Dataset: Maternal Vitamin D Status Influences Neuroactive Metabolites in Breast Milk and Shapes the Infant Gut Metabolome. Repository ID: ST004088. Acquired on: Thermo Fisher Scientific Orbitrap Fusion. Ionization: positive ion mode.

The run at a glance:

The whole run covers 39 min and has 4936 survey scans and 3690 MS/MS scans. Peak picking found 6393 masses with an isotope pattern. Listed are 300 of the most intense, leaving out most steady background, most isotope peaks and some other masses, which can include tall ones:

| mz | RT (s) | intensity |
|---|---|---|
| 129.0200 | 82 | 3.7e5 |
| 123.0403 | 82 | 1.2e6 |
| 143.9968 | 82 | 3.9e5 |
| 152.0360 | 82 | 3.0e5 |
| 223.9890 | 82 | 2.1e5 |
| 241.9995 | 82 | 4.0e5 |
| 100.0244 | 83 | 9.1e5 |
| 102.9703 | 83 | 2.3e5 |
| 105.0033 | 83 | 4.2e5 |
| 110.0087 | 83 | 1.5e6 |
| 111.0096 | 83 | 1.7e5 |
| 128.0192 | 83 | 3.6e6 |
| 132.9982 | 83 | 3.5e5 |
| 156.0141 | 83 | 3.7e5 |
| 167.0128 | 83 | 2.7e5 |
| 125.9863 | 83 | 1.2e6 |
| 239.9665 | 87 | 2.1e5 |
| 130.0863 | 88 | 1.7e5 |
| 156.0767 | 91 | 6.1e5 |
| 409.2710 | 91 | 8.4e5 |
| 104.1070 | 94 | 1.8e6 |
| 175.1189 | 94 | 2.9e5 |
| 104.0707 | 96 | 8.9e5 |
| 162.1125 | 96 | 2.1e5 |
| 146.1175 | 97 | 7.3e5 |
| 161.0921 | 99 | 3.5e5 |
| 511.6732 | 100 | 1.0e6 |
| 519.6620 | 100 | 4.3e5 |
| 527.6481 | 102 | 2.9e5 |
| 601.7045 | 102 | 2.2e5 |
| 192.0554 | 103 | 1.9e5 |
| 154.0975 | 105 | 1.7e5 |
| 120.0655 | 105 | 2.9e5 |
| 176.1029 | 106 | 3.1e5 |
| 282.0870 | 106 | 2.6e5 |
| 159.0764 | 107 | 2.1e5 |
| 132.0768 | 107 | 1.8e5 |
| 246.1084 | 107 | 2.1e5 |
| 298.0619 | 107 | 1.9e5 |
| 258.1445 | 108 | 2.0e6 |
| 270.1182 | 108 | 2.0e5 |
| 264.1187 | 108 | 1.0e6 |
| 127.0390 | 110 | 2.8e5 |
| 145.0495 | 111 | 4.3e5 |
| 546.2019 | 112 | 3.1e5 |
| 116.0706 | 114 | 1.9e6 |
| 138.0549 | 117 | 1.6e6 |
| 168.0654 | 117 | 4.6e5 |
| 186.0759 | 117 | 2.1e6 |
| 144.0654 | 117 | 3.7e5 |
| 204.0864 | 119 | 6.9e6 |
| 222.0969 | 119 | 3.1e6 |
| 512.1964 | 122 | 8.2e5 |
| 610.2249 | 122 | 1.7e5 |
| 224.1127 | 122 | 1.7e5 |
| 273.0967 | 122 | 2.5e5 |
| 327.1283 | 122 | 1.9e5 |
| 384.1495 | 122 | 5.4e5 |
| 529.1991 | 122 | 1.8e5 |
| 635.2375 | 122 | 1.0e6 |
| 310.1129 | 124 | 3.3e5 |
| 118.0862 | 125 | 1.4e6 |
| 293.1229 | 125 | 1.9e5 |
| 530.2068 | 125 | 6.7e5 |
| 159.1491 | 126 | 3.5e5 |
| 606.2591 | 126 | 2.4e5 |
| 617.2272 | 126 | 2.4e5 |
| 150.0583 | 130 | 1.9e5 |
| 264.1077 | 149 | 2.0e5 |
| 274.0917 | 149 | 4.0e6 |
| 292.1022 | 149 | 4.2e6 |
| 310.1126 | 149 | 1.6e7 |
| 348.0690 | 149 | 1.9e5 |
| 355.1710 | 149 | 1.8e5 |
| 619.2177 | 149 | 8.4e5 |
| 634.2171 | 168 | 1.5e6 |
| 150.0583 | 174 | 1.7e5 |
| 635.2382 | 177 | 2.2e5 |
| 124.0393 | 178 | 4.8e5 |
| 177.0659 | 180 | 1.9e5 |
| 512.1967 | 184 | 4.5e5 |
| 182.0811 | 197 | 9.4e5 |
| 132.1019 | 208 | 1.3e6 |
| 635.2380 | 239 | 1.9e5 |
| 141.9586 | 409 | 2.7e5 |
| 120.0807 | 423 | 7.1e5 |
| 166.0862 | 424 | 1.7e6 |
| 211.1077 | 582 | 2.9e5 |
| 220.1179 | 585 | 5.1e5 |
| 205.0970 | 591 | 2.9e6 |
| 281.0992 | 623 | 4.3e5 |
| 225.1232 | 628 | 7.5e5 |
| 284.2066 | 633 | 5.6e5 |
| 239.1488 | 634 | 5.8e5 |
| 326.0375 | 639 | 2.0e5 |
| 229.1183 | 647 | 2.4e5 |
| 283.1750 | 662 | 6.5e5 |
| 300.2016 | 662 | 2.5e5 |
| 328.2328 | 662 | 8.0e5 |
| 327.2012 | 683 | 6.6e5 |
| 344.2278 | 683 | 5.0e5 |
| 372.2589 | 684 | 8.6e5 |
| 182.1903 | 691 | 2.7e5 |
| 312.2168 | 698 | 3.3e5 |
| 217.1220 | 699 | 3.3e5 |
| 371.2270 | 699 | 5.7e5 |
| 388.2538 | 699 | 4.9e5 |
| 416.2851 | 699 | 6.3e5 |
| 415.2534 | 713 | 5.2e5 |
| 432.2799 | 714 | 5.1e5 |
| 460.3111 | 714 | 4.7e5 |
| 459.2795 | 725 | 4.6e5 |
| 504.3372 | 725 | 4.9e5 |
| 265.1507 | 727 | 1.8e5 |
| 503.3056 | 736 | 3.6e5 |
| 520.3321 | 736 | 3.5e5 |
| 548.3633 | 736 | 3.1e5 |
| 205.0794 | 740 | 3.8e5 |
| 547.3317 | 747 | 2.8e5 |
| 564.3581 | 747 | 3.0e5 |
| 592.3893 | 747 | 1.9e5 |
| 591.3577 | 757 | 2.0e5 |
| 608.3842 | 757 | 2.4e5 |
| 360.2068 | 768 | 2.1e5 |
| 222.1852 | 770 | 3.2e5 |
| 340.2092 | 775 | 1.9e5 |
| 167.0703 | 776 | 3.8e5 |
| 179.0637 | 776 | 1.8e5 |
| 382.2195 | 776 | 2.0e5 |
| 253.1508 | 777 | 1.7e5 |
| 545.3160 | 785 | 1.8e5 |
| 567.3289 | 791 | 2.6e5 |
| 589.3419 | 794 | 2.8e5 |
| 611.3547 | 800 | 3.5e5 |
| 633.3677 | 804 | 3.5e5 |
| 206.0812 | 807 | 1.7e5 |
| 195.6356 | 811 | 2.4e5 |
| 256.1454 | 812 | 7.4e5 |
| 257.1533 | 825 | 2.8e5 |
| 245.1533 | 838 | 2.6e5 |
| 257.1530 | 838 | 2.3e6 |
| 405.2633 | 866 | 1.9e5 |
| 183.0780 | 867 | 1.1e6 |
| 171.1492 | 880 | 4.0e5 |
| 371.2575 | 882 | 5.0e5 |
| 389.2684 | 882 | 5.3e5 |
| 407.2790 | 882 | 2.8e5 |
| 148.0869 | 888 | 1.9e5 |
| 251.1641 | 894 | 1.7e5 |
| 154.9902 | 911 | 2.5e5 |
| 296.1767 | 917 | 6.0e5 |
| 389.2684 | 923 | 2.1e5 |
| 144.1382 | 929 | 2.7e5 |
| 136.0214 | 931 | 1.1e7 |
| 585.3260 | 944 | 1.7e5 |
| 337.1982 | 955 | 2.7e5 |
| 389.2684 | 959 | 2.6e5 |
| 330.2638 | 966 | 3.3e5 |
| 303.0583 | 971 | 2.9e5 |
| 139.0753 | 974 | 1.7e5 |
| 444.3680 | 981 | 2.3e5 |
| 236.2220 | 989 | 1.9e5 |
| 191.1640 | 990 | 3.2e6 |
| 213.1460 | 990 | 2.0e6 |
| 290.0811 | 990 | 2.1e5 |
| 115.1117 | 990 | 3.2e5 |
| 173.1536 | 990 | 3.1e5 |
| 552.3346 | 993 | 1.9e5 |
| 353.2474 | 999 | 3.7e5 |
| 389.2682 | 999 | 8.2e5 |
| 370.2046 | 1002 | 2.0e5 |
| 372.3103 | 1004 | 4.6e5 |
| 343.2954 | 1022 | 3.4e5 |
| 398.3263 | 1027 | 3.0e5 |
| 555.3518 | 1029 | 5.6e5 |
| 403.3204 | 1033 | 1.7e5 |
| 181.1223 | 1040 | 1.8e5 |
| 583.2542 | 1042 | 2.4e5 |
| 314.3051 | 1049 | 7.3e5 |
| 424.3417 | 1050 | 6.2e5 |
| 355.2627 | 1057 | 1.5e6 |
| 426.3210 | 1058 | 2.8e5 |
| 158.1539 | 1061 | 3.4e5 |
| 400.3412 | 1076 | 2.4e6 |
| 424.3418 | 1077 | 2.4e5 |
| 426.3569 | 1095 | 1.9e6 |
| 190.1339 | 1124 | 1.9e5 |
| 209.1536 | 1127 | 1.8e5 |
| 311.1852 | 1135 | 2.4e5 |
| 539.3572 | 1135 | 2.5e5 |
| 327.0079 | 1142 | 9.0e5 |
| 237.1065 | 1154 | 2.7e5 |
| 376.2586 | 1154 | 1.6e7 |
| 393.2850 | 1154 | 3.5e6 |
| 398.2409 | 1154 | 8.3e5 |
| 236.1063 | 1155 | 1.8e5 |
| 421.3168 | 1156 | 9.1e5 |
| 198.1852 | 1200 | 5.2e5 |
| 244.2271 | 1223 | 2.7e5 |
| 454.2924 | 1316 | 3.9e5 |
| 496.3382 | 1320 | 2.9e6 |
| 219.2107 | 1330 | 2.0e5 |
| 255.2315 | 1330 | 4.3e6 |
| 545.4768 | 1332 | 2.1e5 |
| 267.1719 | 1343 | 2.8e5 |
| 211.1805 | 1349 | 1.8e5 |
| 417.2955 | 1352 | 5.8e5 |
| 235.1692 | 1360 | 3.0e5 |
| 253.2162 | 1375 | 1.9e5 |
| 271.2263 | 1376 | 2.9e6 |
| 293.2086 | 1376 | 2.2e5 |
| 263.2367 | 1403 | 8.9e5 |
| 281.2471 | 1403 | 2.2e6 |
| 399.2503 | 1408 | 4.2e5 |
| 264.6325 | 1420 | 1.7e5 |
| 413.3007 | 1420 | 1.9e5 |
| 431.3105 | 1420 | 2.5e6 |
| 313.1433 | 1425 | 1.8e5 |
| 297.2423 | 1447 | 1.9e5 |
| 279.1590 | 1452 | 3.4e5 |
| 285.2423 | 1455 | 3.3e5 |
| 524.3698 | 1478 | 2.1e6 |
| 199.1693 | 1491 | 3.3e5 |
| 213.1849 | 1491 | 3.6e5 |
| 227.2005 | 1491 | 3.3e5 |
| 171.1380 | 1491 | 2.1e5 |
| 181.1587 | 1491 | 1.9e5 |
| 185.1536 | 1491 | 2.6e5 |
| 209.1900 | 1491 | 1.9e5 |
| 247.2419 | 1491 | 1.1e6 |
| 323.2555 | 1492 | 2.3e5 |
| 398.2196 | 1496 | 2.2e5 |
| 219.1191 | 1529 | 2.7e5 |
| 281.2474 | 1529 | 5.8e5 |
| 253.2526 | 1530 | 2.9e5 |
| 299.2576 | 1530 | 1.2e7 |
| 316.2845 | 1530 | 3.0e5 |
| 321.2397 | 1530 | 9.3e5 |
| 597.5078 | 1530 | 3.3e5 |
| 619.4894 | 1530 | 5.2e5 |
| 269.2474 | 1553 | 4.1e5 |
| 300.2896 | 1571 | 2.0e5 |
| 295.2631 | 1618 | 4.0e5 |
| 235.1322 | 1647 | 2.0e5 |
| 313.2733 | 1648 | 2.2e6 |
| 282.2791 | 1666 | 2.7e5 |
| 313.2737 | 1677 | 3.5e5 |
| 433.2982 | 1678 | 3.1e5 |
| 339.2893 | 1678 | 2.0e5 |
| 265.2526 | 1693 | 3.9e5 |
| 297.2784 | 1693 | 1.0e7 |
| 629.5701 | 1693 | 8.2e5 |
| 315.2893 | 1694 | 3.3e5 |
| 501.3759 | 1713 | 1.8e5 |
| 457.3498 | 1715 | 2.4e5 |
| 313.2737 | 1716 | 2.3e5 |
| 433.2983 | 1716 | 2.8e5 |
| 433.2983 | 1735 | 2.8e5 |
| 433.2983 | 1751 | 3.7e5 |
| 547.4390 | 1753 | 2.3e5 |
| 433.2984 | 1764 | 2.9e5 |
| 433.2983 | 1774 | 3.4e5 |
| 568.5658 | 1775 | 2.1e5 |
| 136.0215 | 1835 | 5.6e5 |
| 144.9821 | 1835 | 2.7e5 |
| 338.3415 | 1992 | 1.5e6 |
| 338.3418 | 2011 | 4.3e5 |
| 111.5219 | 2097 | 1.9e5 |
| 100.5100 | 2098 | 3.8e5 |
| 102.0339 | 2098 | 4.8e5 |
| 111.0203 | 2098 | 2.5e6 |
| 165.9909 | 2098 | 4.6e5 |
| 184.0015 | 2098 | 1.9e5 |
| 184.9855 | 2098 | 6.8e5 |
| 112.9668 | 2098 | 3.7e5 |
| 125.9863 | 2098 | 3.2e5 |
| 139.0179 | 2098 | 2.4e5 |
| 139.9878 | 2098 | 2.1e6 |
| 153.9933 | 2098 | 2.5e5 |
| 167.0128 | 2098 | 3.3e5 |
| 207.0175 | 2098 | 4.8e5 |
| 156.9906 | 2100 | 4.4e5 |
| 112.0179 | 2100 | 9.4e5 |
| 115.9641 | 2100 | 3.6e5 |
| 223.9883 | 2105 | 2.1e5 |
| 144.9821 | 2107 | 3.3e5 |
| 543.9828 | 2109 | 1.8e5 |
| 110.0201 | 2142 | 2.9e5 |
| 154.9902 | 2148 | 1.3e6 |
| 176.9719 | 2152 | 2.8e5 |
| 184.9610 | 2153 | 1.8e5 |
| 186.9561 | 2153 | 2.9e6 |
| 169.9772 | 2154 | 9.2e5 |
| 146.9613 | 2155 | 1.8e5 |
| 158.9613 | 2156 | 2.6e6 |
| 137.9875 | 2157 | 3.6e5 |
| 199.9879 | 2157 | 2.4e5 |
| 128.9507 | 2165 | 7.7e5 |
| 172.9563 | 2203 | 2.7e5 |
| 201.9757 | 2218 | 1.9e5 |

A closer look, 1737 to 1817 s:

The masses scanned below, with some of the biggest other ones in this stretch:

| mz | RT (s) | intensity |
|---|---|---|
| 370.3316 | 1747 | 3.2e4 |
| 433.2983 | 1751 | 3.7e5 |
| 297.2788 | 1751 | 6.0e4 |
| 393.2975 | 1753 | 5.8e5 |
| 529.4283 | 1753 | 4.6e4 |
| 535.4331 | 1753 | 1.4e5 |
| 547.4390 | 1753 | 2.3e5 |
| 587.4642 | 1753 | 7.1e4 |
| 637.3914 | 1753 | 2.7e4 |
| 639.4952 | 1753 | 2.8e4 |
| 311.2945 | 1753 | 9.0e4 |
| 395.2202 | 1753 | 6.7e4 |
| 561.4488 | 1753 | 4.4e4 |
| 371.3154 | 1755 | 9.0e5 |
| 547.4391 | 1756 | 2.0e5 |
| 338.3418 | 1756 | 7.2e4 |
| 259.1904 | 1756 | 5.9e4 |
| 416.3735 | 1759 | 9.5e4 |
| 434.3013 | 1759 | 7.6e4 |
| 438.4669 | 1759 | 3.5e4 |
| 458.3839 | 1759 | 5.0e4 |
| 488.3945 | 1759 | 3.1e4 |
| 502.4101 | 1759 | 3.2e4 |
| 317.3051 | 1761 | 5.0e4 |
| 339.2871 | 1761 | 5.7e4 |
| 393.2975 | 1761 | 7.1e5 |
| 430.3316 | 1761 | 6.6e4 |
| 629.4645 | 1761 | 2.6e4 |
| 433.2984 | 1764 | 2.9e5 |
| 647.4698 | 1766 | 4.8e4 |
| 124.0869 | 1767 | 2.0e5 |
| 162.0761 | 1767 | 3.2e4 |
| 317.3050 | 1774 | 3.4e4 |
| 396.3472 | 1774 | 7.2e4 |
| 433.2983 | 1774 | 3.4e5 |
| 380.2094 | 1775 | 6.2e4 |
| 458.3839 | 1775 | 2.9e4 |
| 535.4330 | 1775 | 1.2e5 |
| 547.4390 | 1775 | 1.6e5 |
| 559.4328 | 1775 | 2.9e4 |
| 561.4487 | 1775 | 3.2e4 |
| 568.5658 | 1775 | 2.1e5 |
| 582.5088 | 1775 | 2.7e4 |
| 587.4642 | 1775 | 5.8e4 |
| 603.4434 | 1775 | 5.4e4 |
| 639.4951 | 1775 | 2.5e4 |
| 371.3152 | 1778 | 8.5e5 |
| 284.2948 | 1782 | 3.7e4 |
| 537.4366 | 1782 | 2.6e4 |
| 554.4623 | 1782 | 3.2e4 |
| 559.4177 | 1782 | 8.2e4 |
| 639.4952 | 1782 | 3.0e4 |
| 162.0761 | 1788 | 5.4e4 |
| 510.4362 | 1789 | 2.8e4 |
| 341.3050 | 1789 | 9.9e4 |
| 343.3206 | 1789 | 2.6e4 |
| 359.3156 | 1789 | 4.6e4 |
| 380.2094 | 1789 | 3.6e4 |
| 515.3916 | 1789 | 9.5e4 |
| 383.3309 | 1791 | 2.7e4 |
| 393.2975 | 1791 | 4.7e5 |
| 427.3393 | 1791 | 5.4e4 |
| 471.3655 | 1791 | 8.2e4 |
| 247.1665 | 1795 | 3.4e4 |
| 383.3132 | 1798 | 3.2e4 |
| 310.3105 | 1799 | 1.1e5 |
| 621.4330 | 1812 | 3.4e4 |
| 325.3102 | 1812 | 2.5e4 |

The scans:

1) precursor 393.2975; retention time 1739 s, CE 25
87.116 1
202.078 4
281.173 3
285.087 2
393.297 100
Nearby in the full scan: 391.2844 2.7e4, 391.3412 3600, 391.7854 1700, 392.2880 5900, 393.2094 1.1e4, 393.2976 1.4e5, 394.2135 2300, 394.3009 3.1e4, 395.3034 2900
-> Ion formula probably C22H42NaO4+.

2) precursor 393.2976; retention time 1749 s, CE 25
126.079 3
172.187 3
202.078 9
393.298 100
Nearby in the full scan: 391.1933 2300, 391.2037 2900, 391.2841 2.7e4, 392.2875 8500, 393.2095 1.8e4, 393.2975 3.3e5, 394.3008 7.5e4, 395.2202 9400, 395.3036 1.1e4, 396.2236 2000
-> Ion formula C22H42NaO4+; adduct and structure open. This scan alone may not settle the call.

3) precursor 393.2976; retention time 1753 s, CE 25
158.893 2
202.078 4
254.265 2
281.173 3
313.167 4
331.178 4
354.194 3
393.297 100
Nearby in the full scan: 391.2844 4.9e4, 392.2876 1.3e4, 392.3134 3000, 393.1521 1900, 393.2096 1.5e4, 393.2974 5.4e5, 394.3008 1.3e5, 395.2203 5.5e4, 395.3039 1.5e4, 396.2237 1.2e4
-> Ion formula C22H42NaO4+; adduct and structure open. This scan alone may not settle the call.

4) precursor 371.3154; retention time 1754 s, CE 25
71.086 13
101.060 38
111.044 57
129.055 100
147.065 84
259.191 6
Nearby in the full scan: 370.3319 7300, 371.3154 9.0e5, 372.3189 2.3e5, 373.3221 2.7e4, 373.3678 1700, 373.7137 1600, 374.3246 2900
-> Putatively Di(2-ethylhexyl) adipate (C22H42O4, [M+H]+): CCCCC(CC)COC(=O)CCCCC(=O)OCC(CC)CCCC. Belongs to Lipids and lipid-like molecules / Fatty Acyls.
Fragment ions:
- 71.086 C5H11+
- 101.060 C5H9O2+
- 111.044 C6H7O2+
- 129.055 C6H9O3+
- 147.065 C6H11O4+
- 259.191 C14H27O4+ from *OC(=O)CCCCC(=O)OCC(CC)CCCC

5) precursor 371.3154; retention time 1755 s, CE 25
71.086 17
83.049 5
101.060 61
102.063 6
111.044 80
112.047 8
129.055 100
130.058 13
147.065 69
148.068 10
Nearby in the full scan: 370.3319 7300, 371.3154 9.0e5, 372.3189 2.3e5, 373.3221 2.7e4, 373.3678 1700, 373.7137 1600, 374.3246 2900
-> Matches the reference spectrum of Di(2-ethylhexyl) adipate. Formula C22H42O4, ion [M+H]+, structure CCC(CCCC)COC(=O)CCCCC(=O)OCC(CC)CCCC.
Fragment ions:
- 71.086 C5H11+
- 83.049 C5H7O+
- 101.060 C5H9O2+
- 111.044 C6H7O2+
- 129.055 C6H9O3+
- 147.065 C6H11O4+

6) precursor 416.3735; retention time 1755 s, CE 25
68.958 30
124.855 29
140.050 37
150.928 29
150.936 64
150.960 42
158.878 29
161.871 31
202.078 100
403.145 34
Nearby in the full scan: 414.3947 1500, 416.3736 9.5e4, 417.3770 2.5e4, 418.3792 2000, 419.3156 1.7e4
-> Ion formula probably C24H50NO4+. Much of the strong signal is not assigned to this ion.

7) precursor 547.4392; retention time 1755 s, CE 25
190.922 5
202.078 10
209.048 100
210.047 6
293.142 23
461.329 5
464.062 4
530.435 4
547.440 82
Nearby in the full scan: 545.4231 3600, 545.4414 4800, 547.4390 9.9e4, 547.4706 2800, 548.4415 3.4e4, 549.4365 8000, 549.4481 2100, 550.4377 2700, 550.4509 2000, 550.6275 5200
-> Formula candidates: C31H63O5S+, score 0.48. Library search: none.

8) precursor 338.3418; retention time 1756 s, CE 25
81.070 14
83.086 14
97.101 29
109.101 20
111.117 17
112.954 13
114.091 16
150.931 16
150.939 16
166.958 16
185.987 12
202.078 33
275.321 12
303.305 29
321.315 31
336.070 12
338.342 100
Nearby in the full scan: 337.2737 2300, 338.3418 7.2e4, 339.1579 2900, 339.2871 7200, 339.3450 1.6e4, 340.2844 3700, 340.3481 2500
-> Ion formula C22H44NO+; adduct and structure open. Confidence 0.92.
Fragment ions:
- 81.070 C6H9+
- 83.086 C6H11+
- 97.101 C7H13+
- 109.101 C8H13+
- 111.117 C8H15+
- 114.091 C6H12NO+
- 303.305 C22H39+ (loss of H2O + NH3)
- 321.315 C22H41O+ (loss of NH3)
- 338.342 C22H44NO+ (precursor)

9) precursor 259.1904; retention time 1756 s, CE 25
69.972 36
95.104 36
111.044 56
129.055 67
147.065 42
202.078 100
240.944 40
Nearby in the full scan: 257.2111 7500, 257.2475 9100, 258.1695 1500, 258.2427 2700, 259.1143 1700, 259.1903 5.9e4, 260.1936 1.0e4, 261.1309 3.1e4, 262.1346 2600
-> Ion formula probably C14H27O4+. Much of the strong signal is not assigned to this ion.

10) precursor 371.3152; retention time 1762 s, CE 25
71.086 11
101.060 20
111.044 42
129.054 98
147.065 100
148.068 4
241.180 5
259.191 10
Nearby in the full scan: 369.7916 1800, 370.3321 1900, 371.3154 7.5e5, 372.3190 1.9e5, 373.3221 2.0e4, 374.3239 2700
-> Putatively Di(2-ethylhexyl) adipate (C22H42O4, [M+H]+): CCCCC(CC)COC(=O)CCCCC(=O)OCC(CC)CCCC. Compound class: Lipids and lipid-like molecules / Fatty Acyls.
Fragment ions:
- 71.086 C5H11+
- 101.060 C5H9O2+
- 111.044 C6H7O2+
- 129.054 C6H9O3+
- 147.065 C6H11O4+
- 241.180 C14H25O3+ from *C(=O)CCCCC(=O)OCC(CC)CCCC
- 259.191 C14H27O4+ from *OC(=O)CCCCC(=O)OCC(CC)CCCC

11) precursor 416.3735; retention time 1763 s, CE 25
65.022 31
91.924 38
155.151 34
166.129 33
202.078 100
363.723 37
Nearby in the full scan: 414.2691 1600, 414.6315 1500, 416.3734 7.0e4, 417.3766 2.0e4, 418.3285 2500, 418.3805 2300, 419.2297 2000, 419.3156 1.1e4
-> Ion formula probably C24H50NO4+. This scan alone may not settle the call. Much of the strong signal is not assigned to this ion.

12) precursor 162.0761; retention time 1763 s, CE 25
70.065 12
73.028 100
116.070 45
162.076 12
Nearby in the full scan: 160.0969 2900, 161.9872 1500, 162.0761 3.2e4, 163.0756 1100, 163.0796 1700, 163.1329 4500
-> Ion formula C6H12NO4+; adduct and structure open. Confidence 0.99.
Fragment ions:
- 70.065 C4H8N+ (loss of C2H4O4)
- 73.028 C3H5O2+ (loss of C3H7NO2)
- 116.070 C5H10NO2+ (loss of CH2O2)
- 162.076 C6H12NO4+ (precursor)

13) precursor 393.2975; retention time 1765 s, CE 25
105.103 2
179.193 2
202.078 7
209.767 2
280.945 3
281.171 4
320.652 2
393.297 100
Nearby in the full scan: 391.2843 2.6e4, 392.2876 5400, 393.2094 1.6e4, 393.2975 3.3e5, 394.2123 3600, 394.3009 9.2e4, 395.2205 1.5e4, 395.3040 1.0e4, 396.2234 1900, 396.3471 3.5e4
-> Ion formula C22H42NaO4+; adduct and structure open. Another ion of the same compound would help confirm this.

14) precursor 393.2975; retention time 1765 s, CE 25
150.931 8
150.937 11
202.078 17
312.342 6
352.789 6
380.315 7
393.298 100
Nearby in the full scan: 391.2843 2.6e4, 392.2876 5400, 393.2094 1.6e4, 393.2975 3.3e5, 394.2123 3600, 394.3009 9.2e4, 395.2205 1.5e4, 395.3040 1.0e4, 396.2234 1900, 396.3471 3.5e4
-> Ion formula C22H42NaO4+; adduct and structure open. Another ion of the same compound would help confirm this.

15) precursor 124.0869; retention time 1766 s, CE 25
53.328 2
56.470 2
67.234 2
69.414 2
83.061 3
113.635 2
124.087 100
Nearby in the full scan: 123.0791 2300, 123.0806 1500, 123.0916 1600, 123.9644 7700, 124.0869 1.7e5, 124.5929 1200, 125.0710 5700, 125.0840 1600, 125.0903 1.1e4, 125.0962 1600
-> Ion formula C6H10N3+; adduct and structure open. This scan alone may not settle the call.

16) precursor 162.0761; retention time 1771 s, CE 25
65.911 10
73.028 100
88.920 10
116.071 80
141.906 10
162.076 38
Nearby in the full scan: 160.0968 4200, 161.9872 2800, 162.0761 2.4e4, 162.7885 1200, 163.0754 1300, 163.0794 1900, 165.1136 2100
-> Ion formula C6H12NO4+; adduct and structure open. Confidence 0.99.
Fragment ions:
- 73.028 C3H5O2+ (loss of C3H7NO2)
- 116.071 C5H10NO2+ (loss of CH2O2)
- 162.076 C6H12NO4+ (precursor)

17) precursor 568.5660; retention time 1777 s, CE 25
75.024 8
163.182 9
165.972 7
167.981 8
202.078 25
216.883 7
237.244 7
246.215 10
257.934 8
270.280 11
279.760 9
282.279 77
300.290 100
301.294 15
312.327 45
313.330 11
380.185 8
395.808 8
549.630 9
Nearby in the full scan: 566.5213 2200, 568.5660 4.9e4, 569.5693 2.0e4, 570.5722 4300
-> Formula candidates: C36H74NO3+, score 0.83. Top candidate: [M+H]+ of C36H73NO3. Under C36H74NO3+: fragment formulas: 312.327 C20H42NO+, 300.290 C18H38NO2+, 282.279 C18H36NO+, 270.280 C17H36NO+. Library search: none.

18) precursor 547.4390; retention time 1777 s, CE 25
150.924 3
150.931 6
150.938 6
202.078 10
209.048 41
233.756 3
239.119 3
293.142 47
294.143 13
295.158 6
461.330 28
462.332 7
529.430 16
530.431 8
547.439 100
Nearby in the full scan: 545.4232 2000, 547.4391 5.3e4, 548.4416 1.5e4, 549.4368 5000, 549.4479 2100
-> Losses from the precursor: H2O to 529.430. Formula candidates: C31H63O5S+, score 0.59; C33H60N2O2P+, score 0.14. Top candidate: [M+H]+ of C31H62O5S. Under C31H63O5S+: peaks explained: 529.430 C31H61O4S+, 461.330 C25H49O5S+, 295.158 C13H27O5S+, 293.142 C13H25O5S+, 209.048 C7H13O5S+. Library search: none.

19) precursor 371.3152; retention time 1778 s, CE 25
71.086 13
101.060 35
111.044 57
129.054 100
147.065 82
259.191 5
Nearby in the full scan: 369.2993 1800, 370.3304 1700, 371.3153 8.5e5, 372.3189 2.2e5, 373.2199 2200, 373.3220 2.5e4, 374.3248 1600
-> Level 2: Di(2-ethylhexyl) adipate | C22H42O4 | [M+H]+ | CCCCC(CC)COC(=O)CCCCC(=O)OCC(CC)CCCC.
Fragment ions:
- 71.086 C5H11+
- 101.060 C5H9O2+
- 111.044 C6H7O2+
- 129.054 C6H9O3+
- 147.065 C6H11O4+
- 259.191 C14H27O4+ from *OC(=O)CCCCC(=O)OCC(CC)CCCC

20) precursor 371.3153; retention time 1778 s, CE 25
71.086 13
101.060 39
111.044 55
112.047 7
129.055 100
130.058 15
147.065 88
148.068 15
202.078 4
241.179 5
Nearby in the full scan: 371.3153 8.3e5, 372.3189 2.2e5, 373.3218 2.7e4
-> Tentative: Di(2-ethylhexyl) adipate (C22H42O4, [M+H]+), O(CC(CC)CCCC)C(=O)CCCCC(=O)OCC(CC)CCCC, or a close isomer. Belongs to Lipids and lipid-like molecules > Fatty Acyls.
Fragment ions:
- 71.086 C5H11+
- 101.060 C5H9O2+
- 111.044 C6H7O2+
- 129.055 C6H9O3+
- 147.065 C6H11O4+
- 241.179 C14H25O3+

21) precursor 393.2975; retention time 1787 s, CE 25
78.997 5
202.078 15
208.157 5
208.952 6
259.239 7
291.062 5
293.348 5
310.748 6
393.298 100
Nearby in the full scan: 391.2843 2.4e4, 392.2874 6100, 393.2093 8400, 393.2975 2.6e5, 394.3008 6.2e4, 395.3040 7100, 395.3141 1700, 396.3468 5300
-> Ion formula probably C22H42NaO4+. This scan alone may not settle the call.

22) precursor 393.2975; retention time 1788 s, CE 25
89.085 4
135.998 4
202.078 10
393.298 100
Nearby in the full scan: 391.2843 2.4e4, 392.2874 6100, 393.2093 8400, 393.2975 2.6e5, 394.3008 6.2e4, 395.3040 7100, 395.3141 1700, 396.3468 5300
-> Ion formula probably C22H42NaO4+. This scan alone may not settle the call.

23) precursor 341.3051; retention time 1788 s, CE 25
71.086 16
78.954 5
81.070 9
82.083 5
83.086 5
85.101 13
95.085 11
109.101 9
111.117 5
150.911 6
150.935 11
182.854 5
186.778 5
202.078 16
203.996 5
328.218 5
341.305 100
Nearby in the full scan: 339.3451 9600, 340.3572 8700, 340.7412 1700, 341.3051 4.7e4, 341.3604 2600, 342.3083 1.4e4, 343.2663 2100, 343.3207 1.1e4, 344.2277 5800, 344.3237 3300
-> Ion formula C21H41O3+; adduct and structure open. Confidence 0.91.
Fragment ions:
- 71.086 C5H11+
- 81.070 C6H9+
- 83.086 C6H11+
- 85.101 C6H13+
- 95.085 C7H11+
- 109.101 C8H13+
- 111.117 C8H15+
- 341.305 C21H41O3+ (precursor)

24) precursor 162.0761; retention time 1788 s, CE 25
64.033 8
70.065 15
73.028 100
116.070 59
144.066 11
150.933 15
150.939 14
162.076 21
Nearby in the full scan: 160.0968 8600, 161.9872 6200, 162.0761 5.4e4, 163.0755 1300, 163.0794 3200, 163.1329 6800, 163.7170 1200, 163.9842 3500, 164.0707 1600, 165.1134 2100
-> Ion formula C6H12NO4+; adduct and structure open. Confidence 0.99.
Fragment ions:
- 70.065 C4H8N+ (loss of C2H4O4)
- 73.028 C3H5O2+ (loss of C3H7NO2)
- 116.070 C5H10NO2+ (loss of CH2O2)
- 144.066 C6H10NO3+ (loss of H2O)
- 162.076 C6H12NO4+ (precursor)

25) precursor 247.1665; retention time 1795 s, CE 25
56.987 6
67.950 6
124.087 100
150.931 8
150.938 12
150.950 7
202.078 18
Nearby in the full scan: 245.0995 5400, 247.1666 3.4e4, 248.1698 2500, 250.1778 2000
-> The ion at 124.087 would be the monomer if this is a proton-bound dimer. By mass alone: 124.087 C6H10N3+. Formula candidates: C12H19N6+, score 0.09. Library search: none.

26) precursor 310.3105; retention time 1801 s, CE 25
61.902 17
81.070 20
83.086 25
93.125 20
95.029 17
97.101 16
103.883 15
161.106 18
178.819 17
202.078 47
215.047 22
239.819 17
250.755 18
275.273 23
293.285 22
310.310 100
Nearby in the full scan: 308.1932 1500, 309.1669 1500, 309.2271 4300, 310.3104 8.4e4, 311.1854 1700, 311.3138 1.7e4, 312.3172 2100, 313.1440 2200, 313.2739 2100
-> Ion formula probably C20H40NO+. Much of the strong signal is not assigned to this ion.

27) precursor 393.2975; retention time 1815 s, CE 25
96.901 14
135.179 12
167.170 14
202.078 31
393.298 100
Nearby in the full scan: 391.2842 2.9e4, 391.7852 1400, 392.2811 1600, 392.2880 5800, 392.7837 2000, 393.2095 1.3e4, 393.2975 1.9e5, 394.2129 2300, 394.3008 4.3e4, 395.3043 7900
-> Ion formula probably C22H42NaO4+. This scan alone may not settle the call.

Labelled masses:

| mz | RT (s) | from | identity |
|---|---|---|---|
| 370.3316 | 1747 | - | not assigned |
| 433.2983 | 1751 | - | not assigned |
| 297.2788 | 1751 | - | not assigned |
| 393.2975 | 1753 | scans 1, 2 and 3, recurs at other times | tentatively C22H42NaO4+ (perhaps background, or a peak's tail) |
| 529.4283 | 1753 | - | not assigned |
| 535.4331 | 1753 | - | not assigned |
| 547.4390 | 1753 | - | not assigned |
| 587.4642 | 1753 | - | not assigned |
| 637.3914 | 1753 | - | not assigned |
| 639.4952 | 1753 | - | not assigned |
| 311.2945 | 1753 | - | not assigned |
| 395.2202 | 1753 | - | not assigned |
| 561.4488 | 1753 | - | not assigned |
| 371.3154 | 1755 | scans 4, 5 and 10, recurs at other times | putatively Di(2-ethylhexyl) adipate, C22H42O4 [M+H]+, usually a lab contaminant (perhaps background, or a peak's tail) |
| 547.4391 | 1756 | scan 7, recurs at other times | not assigned (perhaps background, or a peak's tail) |
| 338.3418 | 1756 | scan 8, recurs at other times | C22H44NO+ (perhaps background, or a peak's tail) |
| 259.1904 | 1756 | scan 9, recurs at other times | tentatively C14H27O4+ (the spectrum may be mixed) (perhaps background, or a peak's tail) |
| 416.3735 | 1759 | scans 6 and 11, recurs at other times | tentatively C24H50NO4+ (the spectrum may be mixed) (perhaps background, or a peak's tail) |
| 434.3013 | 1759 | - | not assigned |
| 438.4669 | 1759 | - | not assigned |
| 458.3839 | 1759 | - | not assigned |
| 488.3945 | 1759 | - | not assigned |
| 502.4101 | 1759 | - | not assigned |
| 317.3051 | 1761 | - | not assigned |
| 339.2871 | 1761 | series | likely an ethoxylated polymer, in a series with steps of C2H4O |
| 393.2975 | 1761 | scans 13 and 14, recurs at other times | probably C22H42NaO4+ (perhaps background, or a peak's tail) |
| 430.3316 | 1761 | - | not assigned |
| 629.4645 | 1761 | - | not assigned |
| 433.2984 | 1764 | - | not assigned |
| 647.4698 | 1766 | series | likely an ethoxylated polymer, in a series with steps of C2H4O |
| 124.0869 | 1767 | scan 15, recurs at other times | probably C6H10N3+ (perhaps background, or a peak's tail) |
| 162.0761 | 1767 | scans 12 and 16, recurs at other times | C6H12NO4+ (perhaps background, or a peak's tail) |
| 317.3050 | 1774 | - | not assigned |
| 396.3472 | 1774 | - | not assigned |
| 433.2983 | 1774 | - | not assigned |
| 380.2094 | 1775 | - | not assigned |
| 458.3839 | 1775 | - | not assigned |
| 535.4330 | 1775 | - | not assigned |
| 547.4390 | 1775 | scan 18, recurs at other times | not assigned (perhaps background, or a peak's tail) |
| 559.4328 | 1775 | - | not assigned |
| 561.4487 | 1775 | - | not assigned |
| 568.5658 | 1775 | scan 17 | not assigned |
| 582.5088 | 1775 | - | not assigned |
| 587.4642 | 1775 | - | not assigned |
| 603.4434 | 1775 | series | likely an ethoxylated polymer, in a series with steps of C2H4O |
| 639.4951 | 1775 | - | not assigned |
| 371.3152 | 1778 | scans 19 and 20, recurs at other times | putatively Di(2-ethylhexyl) adipate, C22H42O4 [M+H]+, usually a lab contaminant (perhaps background, or a peak's tail) |
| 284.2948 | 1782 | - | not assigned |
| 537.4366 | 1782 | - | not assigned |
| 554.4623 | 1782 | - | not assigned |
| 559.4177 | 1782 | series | likely an ethoxylated polymer, in a series with steps of C2H4O |
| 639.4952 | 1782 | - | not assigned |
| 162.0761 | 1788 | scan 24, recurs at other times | C6H12NO4+ (perhaps background, or a peak's tail) |
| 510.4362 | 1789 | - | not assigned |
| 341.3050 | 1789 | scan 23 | C21H41O3+ |
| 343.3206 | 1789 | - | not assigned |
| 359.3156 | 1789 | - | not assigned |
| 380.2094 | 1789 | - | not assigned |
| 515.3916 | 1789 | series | likely an ethoxylated polymer, in a series with steps of C2H4O |
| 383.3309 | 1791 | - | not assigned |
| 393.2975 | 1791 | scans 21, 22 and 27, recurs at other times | tentatively C22H42NaO4+ (perhaps background, or a peak's tail) |
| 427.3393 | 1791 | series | likely an ethoxylated polymer, in a series with steps of C2H4O |
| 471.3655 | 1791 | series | likely an ethoxylated polymer, in a series with steps of C2H4O |
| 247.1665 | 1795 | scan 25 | not assigned |
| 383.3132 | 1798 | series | likely an ethoxylated polymer, in a series with steps of C2H4O |
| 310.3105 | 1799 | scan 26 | tentatively C20H40NO+ (the spectrum may be mixed) |
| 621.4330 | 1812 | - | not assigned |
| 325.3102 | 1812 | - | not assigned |